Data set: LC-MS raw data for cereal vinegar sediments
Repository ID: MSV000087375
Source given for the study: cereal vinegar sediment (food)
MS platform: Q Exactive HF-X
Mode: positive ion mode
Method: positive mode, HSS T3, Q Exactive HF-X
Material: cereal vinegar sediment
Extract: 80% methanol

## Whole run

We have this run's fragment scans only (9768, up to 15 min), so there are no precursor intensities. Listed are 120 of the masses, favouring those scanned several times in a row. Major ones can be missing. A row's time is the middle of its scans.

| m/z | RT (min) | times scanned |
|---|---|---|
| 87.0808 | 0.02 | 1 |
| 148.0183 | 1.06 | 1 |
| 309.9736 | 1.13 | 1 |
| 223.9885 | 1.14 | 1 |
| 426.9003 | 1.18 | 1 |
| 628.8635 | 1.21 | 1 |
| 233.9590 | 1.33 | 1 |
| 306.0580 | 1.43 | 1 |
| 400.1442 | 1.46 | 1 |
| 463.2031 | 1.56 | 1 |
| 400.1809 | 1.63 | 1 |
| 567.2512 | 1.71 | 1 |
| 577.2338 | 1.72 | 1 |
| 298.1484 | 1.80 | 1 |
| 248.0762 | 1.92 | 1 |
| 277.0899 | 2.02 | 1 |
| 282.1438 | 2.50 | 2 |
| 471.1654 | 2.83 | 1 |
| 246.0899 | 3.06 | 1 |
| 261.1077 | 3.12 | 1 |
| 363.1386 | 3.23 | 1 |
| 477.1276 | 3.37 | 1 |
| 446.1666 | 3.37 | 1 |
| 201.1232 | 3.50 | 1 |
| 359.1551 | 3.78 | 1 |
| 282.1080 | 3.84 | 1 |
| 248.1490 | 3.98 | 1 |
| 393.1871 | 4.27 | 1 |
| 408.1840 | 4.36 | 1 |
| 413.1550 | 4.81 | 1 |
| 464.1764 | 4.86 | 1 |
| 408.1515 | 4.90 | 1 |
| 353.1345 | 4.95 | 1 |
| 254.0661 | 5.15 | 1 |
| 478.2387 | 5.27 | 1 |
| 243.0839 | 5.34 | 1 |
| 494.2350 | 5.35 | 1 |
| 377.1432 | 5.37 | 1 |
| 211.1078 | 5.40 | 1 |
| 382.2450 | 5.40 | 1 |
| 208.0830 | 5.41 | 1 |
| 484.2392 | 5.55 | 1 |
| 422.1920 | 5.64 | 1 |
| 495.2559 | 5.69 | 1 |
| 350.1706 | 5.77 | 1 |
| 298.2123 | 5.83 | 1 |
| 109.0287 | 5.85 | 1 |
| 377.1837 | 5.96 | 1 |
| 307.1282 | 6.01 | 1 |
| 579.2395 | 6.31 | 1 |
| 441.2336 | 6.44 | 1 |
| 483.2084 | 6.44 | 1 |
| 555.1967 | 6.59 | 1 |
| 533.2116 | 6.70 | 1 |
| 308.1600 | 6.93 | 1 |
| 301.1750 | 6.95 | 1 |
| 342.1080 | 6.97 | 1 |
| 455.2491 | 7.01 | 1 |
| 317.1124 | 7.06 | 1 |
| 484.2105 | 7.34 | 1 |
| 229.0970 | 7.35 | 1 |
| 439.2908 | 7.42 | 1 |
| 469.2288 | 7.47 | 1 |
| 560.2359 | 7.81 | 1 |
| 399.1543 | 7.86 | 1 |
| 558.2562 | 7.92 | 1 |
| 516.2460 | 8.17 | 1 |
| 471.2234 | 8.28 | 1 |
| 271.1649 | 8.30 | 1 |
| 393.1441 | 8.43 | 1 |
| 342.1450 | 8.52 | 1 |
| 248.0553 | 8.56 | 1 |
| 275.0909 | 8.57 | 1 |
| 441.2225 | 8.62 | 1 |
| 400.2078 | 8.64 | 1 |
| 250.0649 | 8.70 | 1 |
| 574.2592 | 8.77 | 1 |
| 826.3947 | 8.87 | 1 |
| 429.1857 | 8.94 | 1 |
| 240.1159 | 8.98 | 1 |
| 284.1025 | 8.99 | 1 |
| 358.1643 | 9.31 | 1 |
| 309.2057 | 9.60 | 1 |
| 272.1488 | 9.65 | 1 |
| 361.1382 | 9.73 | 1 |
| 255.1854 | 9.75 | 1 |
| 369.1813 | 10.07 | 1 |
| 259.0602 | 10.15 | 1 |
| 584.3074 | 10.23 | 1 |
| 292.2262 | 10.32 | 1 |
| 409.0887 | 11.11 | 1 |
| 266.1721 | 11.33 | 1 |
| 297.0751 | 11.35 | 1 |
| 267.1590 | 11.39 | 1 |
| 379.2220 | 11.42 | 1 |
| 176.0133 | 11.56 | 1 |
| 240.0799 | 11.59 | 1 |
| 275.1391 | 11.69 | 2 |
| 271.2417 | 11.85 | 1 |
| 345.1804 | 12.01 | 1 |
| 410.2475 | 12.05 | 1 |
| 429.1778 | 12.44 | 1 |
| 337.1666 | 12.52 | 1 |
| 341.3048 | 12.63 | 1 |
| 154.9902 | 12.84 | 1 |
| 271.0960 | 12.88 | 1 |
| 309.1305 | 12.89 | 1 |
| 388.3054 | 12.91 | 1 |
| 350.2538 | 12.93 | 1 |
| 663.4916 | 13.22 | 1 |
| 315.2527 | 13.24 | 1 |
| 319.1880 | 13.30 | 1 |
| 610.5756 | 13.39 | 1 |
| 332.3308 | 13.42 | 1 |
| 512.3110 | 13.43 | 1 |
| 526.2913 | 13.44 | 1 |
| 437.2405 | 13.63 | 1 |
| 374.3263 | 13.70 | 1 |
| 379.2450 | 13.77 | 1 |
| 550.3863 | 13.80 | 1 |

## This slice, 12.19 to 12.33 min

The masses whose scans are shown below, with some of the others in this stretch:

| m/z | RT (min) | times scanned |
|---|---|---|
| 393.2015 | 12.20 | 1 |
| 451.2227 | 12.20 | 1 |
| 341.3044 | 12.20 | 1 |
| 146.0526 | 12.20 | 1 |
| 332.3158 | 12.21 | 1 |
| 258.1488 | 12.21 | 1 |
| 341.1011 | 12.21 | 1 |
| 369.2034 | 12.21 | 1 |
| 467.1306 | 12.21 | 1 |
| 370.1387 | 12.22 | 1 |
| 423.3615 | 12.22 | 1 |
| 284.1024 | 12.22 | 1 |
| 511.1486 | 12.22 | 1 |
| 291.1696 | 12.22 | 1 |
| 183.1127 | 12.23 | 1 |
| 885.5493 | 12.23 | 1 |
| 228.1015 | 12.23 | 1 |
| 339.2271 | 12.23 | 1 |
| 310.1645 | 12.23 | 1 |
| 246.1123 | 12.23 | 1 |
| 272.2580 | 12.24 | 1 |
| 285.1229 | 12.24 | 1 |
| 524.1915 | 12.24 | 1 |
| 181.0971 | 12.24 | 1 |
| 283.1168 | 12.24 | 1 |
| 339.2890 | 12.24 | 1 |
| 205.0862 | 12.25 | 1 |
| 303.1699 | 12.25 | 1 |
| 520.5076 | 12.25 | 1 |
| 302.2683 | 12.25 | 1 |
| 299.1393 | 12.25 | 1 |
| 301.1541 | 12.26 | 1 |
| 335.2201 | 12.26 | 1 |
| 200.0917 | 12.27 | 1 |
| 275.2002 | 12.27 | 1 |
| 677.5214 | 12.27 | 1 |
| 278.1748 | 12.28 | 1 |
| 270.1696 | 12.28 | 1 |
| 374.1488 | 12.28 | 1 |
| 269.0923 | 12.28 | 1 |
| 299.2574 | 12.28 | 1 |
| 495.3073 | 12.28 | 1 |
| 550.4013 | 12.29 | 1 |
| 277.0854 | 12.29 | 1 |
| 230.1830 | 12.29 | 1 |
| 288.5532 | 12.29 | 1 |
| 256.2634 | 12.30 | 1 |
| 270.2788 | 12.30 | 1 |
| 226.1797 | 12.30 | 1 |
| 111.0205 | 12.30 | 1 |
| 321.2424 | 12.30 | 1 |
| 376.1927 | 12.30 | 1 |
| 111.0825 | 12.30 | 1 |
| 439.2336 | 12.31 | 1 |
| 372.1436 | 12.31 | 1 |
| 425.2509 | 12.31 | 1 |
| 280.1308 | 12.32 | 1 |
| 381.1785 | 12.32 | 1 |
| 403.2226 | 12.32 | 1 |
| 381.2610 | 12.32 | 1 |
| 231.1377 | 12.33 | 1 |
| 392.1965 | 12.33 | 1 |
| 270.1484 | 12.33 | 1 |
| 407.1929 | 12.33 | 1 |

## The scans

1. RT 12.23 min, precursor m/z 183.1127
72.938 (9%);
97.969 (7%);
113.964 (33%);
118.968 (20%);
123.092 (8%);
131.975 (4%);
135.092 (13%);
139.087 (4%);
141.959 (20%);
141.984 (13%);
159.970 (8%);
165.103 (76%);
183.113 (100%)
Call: Best ion formula, uncertain: C9H15N2O2+. Confidence 0.71.
Peak assignments:
  m/z 123.092 C7H11N2+ loss of C2H4O2
  m/z 135.092 C8H11N2+ loss of CH4O2
  m/z 139.087 C7H11N2O+ loss of C2H4O
  m/z 165.103 C9H13N2O+ loss of H2O
  m/z 183.113 C9H15N2O2+ precursor

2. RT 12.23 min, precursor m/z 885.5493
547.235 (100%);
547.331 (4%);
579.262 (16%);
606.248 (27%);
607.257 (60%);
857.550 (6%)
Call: Tentatively Pheophytin-b, C=Cc1c(C)c2cc3nc(c4c5[nH]c(cc6nc(cc1[nH]2)C(C=O)=C6CC)c(C)c5C(=O)C4C(=O)OC)C(CCC(=O)OCC=C(C)CCCC(C)CCCC(C)CCCC(C)C)C3C or a related isomer (C55H72N4O6, [M+H]+). Confidence 0.66. Likely class: Tetrapyrroles and derivatives.
Peak assignments:
  m/z 547.235 C33H31N4O4+
  m/z 579.262 C34H35N4O5+
  m/z 606.248 C35H34N4O6+•
  m/z 607.257 C35H35N4O6+

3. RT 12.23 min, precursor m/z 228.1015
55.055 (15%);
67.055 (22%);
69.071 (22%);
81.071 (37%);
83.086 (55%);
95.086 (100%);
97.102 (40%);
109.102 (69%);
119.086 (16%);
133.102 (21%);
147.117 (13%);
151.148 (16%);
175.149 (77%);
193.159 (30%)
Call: The ion is C14H14NO2+.

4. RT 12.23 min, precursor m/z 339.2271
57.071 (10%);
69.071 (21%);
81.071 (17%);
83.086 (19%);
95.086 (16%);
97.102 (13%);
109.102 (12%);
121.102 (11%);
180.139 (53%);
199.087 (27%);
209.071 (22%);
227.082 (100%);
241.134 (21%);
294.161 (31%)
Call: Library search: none. Formula: undetermined. By mass alone: 121.102 C9H13+, 109.102 C8H13+, 97.102 C7H13+, 95.086 C7H11+, 83.086 C6H11+.

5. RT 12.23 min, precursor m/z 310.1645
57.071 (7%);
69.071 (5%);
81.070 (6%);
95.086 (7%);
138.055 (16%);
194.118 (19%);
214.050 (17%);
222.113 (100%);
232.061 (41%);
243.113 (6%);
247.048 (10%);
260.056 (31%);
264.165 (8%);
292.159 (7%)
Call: Best ion formula, uncertain: C16H24NO5+. Confidence 0.53.
Peak assignments:
  m/z 57.071 C4H9+
  m/z 69.071 C5H9+
  m/z 81.070 C6H9+
  m/z 95.086 C7H11+
  m/z 138.055 C7H8NO2+
  m/z 194.118 C11H16NO2+
  m/z 222.113 C12H16NO3+ loss of C4H8O2

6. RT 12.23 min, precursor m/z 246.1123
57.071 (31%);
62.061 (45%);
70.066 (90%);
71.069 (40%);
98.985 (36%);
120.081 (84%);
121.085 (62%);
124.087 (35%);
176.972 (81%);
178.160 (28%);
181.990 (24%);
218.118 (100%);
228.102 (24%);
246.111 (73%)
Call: The ion is C14H16NO3+.

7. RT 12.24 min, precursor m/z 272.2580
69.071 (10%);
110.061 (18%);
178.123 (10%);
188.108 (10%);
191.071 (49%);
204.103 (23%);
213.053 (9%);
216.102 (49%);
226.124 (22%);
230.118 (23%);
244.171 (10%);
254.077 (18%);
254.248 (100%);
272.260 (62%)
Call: C16H34NO2+; most likely C16H33NO2 as [M+H]+. No structure assigned.

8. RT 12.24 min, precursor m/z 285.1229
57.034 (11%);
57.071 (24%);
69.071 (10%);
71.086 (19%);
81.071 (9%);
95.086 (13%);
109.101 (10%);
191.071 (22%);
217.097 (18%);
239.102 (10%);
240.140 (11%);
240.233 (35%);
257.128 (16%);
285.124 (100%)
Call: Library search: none. Formula: undetermined. Precursor loses CO to 257.128. By mass alone: 109.101 C8H13+, 95.086 C7H11+, 81.071 C6H9+, 69.071 C5H9+.

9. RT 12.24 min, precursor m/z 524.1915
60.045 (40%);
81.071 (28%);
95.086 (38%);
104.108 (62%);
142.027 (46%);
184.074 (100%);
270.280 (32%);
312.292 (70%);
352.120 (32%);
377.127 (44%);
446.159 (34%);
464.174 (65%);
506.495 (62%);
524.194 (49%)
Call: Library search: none. Formula: undetermined. By mass alone: 104.108 C5H14NO+, 95.086 C7H11+, 81.071 C6H9+, 60.045 C2H6NO+. Commonly read as 104.108 (choline), though other structures fit.

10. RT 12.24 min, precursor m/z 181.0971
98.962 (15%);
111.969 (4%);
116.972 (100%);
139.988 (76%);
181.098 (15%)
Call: Best ion formula, uncertain: C9H13N2O2+. This spectrum alone may not be enough to confirm it. Much of the strong signal is not assigned to this ion.

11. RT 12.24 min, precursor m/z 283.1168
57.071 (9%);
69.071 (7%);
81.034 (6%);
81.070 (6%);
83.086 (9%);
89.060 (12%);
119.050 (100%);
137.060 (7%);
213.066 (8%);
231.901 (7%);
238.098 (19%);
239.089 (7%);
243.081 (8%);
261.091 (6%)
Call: C14H19O6+; most likely C14H18O6 as [M+H]+. No structure assigned. Confidence 0.99.
Peak assignments:
  m/z 57.071 C4H9+
  m/z 69.071 C5H9+
  m/z 81.034 C5H5O+
  m/z 81.070 C6H9+
  m/z 83.086 C6H11+
  m/z 89.060 C4H9O2+
  m/z 119.050 C8H7O+
  m/z 137.060 C8H9O2+

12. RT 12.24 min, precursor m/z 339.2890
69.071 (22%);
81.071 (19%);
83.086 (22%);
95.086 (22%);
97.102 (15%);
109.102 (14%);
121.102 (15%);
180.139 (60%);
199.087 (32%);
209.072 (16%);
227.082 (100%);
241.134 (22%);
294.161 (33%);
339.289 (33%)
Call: Best ion formula, uncertain: C21H39O3+. Much of the strong signal is not assigned to this ion.

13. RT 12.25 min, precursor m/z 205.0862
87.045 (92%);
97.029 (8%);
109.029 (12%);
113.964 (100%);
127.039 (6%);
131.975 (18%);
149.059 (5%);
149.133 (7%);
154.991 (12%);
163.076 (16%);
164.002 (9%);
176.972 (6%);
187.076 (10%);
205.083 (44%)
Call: Best ion formula, uncertain: C12H13O3+.

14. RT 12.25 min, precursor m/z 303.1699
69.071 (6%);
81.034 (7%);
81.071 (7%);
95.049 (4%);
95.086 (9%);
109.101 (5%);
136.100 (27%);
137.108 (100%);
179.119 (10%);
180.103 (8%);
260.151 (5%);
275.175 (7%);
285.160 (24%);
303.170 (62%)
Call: The ion is C17H23N2O3+. Confidence 0.99.
Peak assignments:
  m/z 69.071 C5H9+
  m/z 81.034 C5H5O+
  m/z 81.071 C6H9+
  m/z 95.049 C6H7O+
  m/z 95.086 C7H11+
  m/z 109.101 C8H13+
  m/z 136.100 C8H12N2+•
  m/z 137.108 C8H13N2+
  m/z 179.119 C10H15N2O+
  m/z 180.103 C10H14NO2+
  m/z 285.160 C17H21N2O2+ loss of H2O
  m/z 303.170 C17H23N2O3+ precursor

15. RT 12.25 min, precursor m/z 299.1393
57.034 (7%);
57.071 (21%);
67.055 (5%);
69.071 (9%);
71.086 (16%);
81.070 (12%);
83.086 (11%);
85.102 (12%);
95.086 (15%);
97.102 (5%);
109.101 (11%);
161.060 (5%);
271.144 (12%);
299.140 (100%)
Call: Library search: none. Formula: undetermined. By mass alone: 109.101 C8H13+, 97.102 C7H13+, 95.086 C7H11+, 85.102 C6H13+, 83.086 C6H11+, 81.070 C6H9+, 71.086 C5H11+, 67.055 C5H7+, 57.034 C3H5O+.

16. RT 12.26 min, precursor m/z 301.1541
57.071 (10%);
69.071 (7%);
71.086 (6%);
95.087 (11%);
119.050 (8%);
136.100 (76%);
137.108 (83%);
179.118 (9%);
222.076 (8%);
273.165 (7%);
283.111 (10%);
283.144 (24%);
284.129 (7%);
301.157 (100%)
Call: Best ion formula, uncertain: C17H21N2O3+. Confidence 0.63.
Peak assignments:
  m/z 57.071 C4H9+
  m/z 69.071 C5H9+
  m/z 71.086 C5H11+
  m/z 95.087 C7H11+
  m/z 119.050 C8H7O+
  m/z 136.100 C8H12N2+•
  m/z 137.108 C8H13N2+
  m/z 179.118 C10H15N2O+
  m/z 283.144 C17H19N2O2+ loss of H2O
  m/z 284.129 C17H18NO3+ loss of NH3
  m/z 301.157 C17H21N2O3+ precursor

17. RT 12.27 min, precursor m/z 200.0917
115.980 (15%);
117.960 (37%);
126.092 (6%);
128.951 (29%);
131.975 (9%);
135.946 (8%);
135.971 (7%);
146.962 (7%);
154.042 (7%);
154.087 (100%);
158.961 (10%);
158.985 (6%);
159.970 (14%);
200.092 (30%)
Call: Best ion formula, uncertain: C9H14NO4+. This spectrum alone may not be enough to confirm it. Confidence 0.84.
Peak assignments:
  m/z 126.092 C7H12NO+ loss of C2H2O3
  m/z 154.087 C8H12NO2+ loss of CH2O2
  m/z 200.092 C9H14NO4+ precursor

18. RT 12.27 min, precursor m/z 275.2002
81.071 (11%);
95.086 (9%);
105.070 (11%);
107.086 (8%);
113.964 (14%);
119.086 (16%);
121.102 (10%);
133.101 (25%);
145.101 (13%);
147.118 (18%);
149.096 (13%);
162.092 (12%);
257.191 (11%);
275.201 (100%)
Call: The ion is C18H27O2+. Confidence 1.00.
Peak assignments:
  m/z 81.071 C6H9+
  m/z 95.086 C7H11+
  m/z 105.070 C8H9+
  m/z 107.086 C8H11+
  m/z 119.086 C9H11+
  m/z 121.102 C9H13+
  m/z 133.101 C10H13+
  m/z 145.101 C11H13+
  m/z 147.118 C11H15+
  m/z 149.096 C10H13O+
  m/z 257.191 C18H25O+ loss of H2O
  m/z 275.201 C18H27O2+ precursor

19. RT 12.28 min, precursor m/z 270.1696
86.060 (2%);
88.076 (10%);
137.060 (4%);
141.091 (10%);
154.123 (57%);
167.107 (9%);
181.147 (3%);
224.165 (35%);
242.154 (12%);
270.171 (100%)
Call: C14H24NO4+; most likely C14H23NO4 as [M+H]+. No structure assigned. Confidence 0.83.
Peak assignments:
  m/z 86.060 C4H8NO+
  m/z 88.076 C4H10NO+
  m/z 137.060 C8H9O2+
  m/z 141.091 C8H13O2+
  m/z 154.123 C9H16NO+
  m/z 167.107 C10H15O2+
  m/z 224.165 C13H22NO2+ loss of CH2O2
  m/z 270.171 C14H24NO4+ precursor

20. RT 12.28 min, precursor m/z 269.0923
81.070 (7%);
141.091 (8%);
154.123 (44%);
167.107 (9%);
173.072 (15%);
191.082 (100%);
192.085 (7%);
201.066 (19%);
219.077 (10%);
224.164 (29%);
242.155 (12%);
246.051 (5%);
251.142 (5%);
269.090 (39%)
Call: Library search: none. Formula: undetermined. By mass alone: 141.091 C8H13O2+, 81.070 C6H9+.

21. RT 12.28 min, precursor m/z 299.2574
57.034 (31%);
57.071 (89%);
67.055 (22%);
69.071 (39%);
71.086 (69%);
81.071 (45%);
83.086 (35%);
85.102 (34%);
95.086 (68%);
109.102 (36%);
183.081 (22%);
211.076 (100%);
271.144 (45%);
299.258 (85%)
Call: Best ion formula, uncertain: C18H35O3+. Confidence 0.84.
Peak assignments:
  m/z 57.034 C3H5O+
  m/z 57.071 C4H9+
  m/z 67.055 C5H7+
  m/z 69.071 C5H9+
  m/z 71.086 C5H11+
  m/z 81.071 C6H9+
  m/z 83.086 C6H11+
  m/z 85.102 C6H13+
  m/z 95.086 C7H11+
  m/z 109.102 C8H13+
  m/z 299.258 C18H35O3+ precursor

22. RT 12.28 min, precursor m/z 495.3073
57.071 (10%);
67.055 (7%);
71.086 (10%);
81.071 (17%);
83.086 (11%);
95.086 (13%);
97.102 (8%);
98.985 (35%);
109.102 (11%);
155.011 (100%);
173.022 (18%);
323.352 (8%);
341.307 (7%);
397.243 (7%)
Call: C24H48O8P+; most likely C24H47O8P as [M+H]+. No structure assigned. Confidence 0.96. Likely class: Glycerophospholipids.
Peak assignments:
  m/z 57.071 C4H9+
  m/z 67.055 C5H7+
  m/z 71.086 C5H11+
  m/z 81.071 C6H9+
  m/z 83.086 C6H11+
  m/z 95.086 C7H11+
  m/z 97.102 C7H13+
  m/z 98.985 H4O4P+
  m/z 109.102 C8H13+
  m/z 155.011 C3H8O5P+
  m/z 173.022 C3H10O6P+
  m/z 341.307 C21H41O3+

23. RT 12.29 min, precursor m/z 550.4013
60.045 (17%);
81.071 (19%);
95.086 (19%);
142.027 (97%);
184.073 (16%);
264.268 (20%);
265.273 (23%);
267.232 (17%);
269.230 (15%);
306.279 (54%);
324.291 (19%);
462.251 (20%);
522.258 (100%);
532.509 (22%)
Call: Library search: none. Formula: undetermined. By mass alone: 95.086 C7H11+, 81.071 C6H9+, 60.045 C2H6NO+.

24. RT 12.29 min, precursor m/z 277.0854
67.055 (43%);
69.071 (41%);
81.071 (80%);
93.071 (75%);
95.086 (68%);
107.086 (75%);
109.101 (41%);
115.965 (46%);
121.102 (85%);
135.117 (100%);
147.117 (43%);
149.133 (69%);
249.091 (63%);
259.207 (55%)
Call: Best ion formula, uncertain: C18H13O3+. May be an in-source fragment.

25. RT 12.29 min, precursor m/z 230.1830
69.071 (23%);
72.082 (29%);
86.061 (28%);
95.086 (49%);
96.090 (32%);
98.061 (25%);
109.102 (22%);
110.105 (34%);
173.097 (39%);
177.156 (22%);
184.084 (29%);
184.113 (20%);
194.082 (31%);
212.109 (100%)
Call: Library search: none. Formula: undetermined.

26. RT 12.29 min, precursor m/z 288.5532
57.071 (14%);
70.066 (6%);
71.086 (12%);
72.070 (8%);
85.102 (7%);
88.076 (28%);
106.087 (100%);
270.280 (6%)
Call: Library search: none. Formula: undetermined. By mass alone: 88.076 C4H10NO+, 85.102 C6H13+, 71.086 C5H11+, 70.066 C4H8N+.

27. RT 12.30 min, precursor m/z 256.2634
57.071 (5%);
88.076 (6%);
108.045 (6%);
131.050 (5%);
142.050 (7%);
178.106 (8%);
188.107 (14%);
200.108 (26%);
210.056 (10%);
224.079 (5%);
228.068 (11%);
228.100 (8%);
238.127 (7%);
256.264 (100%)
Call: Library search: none. Formula: undetermined. By mass alone: 88.076 C4H10NO+.

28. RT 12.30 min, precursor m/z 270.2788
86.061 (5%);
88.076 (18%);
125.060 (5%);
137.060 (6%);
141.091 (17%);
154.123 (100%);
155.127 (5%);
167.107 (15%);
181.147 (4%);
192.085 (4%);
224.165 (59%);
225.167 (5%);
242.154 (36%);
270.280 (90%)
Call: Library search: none. Formula: undetermined. By mass alone: 88.076 C4H10NO+, 86.061 C4H8NO+.

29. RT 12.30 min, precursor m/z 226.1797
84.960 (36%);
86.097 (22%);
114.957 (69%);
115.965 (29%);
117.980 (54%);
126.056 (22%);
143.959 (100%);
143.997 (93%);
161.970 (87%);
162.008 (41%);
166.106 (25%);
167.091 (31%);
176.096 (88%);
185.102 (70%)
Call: Best ion formula, uncertain: C13H24NO2+. This spectrum alone may not be enough to confirm it. Much of the strong signal is not assigned to this ion.

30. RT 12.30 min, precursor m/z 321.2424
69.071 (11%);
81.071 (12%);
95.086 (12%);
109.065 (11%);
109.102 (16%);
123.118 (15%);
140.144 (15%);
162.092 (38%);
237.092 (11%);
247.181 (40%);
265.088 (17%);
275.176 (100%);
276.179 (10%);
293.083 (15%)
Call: Best ion formula, uncertain: C20H33O3+. Much of the strong signal is not assigned to this ion.

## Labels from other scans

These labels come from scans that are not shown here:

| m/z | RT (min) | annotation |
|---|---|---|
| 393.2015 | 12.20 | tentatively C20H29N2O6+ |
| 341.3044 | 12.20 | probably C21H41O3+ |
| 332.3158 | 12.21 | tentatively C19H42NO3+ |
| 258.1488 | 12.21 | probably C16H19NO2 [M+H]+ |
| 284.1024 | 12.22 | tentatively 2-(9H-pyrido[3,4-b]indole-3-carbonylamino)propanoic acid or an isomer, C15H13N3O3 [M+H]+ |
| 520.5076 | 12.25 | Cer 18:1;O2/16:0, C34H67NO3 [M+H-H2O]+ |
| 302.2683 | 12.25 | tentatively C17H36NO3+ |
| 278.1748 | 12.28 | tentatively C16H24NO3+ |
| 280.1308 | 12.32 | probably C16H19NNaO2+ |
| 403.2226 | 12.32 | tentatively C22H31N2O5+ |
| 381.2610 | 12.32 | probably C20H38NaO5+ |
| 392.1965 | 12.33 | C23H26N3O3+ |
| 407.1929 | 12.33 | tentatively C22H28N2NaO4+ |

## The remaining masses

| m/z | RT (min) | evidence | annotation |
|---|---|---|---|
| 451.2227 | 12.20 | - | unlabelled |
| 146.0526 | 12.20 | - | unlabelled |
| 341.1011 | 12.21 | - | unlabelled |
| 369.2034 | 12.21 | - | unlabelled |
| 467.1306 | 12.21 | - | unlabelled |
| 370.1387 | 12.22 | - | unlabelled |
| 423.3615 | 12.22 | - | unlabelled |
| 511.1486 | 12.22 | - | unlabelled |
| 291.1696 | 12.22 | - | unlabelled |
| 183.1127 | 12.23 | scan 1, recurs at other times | tentatively C9H15N2O2+ (perhaps background, or a peak's tail) |
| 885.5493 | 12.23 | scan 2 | tentatively Pheophytin-b or an isomer, C55H72N4O6 [M+H]+ |
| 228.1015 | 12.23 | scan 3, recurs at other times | probably C14H14NO2+ (perhaps background, or a peak's tail) |
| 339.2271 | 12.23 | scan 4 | unlabelled |
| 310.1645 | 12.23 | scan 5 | tentatively C16H24NO5+ |
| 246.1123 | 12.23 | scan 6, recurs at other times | probably C14H16NO3+ (perhaps background, or a peak's tail) |
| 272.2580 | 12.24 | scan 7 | probably C16H33NO2 [M+H]+ |
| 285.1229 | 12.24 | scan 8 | unlabelled |
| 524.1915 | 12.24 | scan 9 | unlabelled |
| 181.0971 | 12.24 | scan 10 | tentatively C9H13N2O2+ (the spectrum may be mixed) |
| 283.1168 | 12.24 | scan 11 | probably C14H18O6 [M+H]+ |
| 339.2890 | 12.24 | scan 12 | tentatively C21H39O3+ (the spectrum may be mixed) |
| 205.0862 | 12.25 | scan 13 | tentatively C12H13O3+ |
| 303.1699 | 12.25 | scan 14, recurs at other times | C17H23N2O3+ (perhaps background, or a peak's tail) |
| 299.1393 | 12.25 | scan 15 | unlabelled |
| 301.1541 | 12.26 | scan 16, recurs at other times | tentatively C17H21N2O3+ (perhaps background, or a peak's tail) |
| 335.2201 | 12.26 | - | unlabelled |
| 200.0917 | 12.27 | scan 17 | tentatively C9H14NO4+ |
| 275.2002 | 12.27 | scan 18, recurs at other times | C18H27O2+ (perhaps background, or a peak's tail) |
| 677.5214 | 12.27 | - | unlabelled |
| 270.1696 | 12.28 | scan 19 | probably C14H23NO4 [M+H]+ |
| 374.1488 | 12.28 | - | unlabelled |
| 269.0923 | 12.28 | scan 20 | unlabelled |
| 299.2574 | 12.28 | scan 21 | tentatively C18H35O3+ |
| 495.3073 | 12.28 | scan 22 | probably C24H47O8P [M+H]+ |
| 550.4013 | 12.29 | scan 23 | unlabelled |
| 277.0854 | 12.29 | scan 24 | tentatively C18H13O3+ |
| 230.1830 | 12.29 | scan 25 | unlabelled |
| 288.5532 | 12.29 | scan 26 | unlabelled |
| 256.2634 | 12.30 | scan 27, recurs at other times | unlabelled (perhaps background, or a peak's tail) |
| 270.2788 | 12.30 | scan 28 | unlabelled |
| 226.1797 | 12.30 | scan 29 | tentatively C13H24NO2+ (the spectrum may be mixed) |
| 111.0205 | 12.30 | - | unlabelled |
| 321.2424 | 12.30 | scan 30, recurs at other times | tentatively C20H33O3+ (the spectrum may be mixed) (perhaps background, or a peak's tail) |
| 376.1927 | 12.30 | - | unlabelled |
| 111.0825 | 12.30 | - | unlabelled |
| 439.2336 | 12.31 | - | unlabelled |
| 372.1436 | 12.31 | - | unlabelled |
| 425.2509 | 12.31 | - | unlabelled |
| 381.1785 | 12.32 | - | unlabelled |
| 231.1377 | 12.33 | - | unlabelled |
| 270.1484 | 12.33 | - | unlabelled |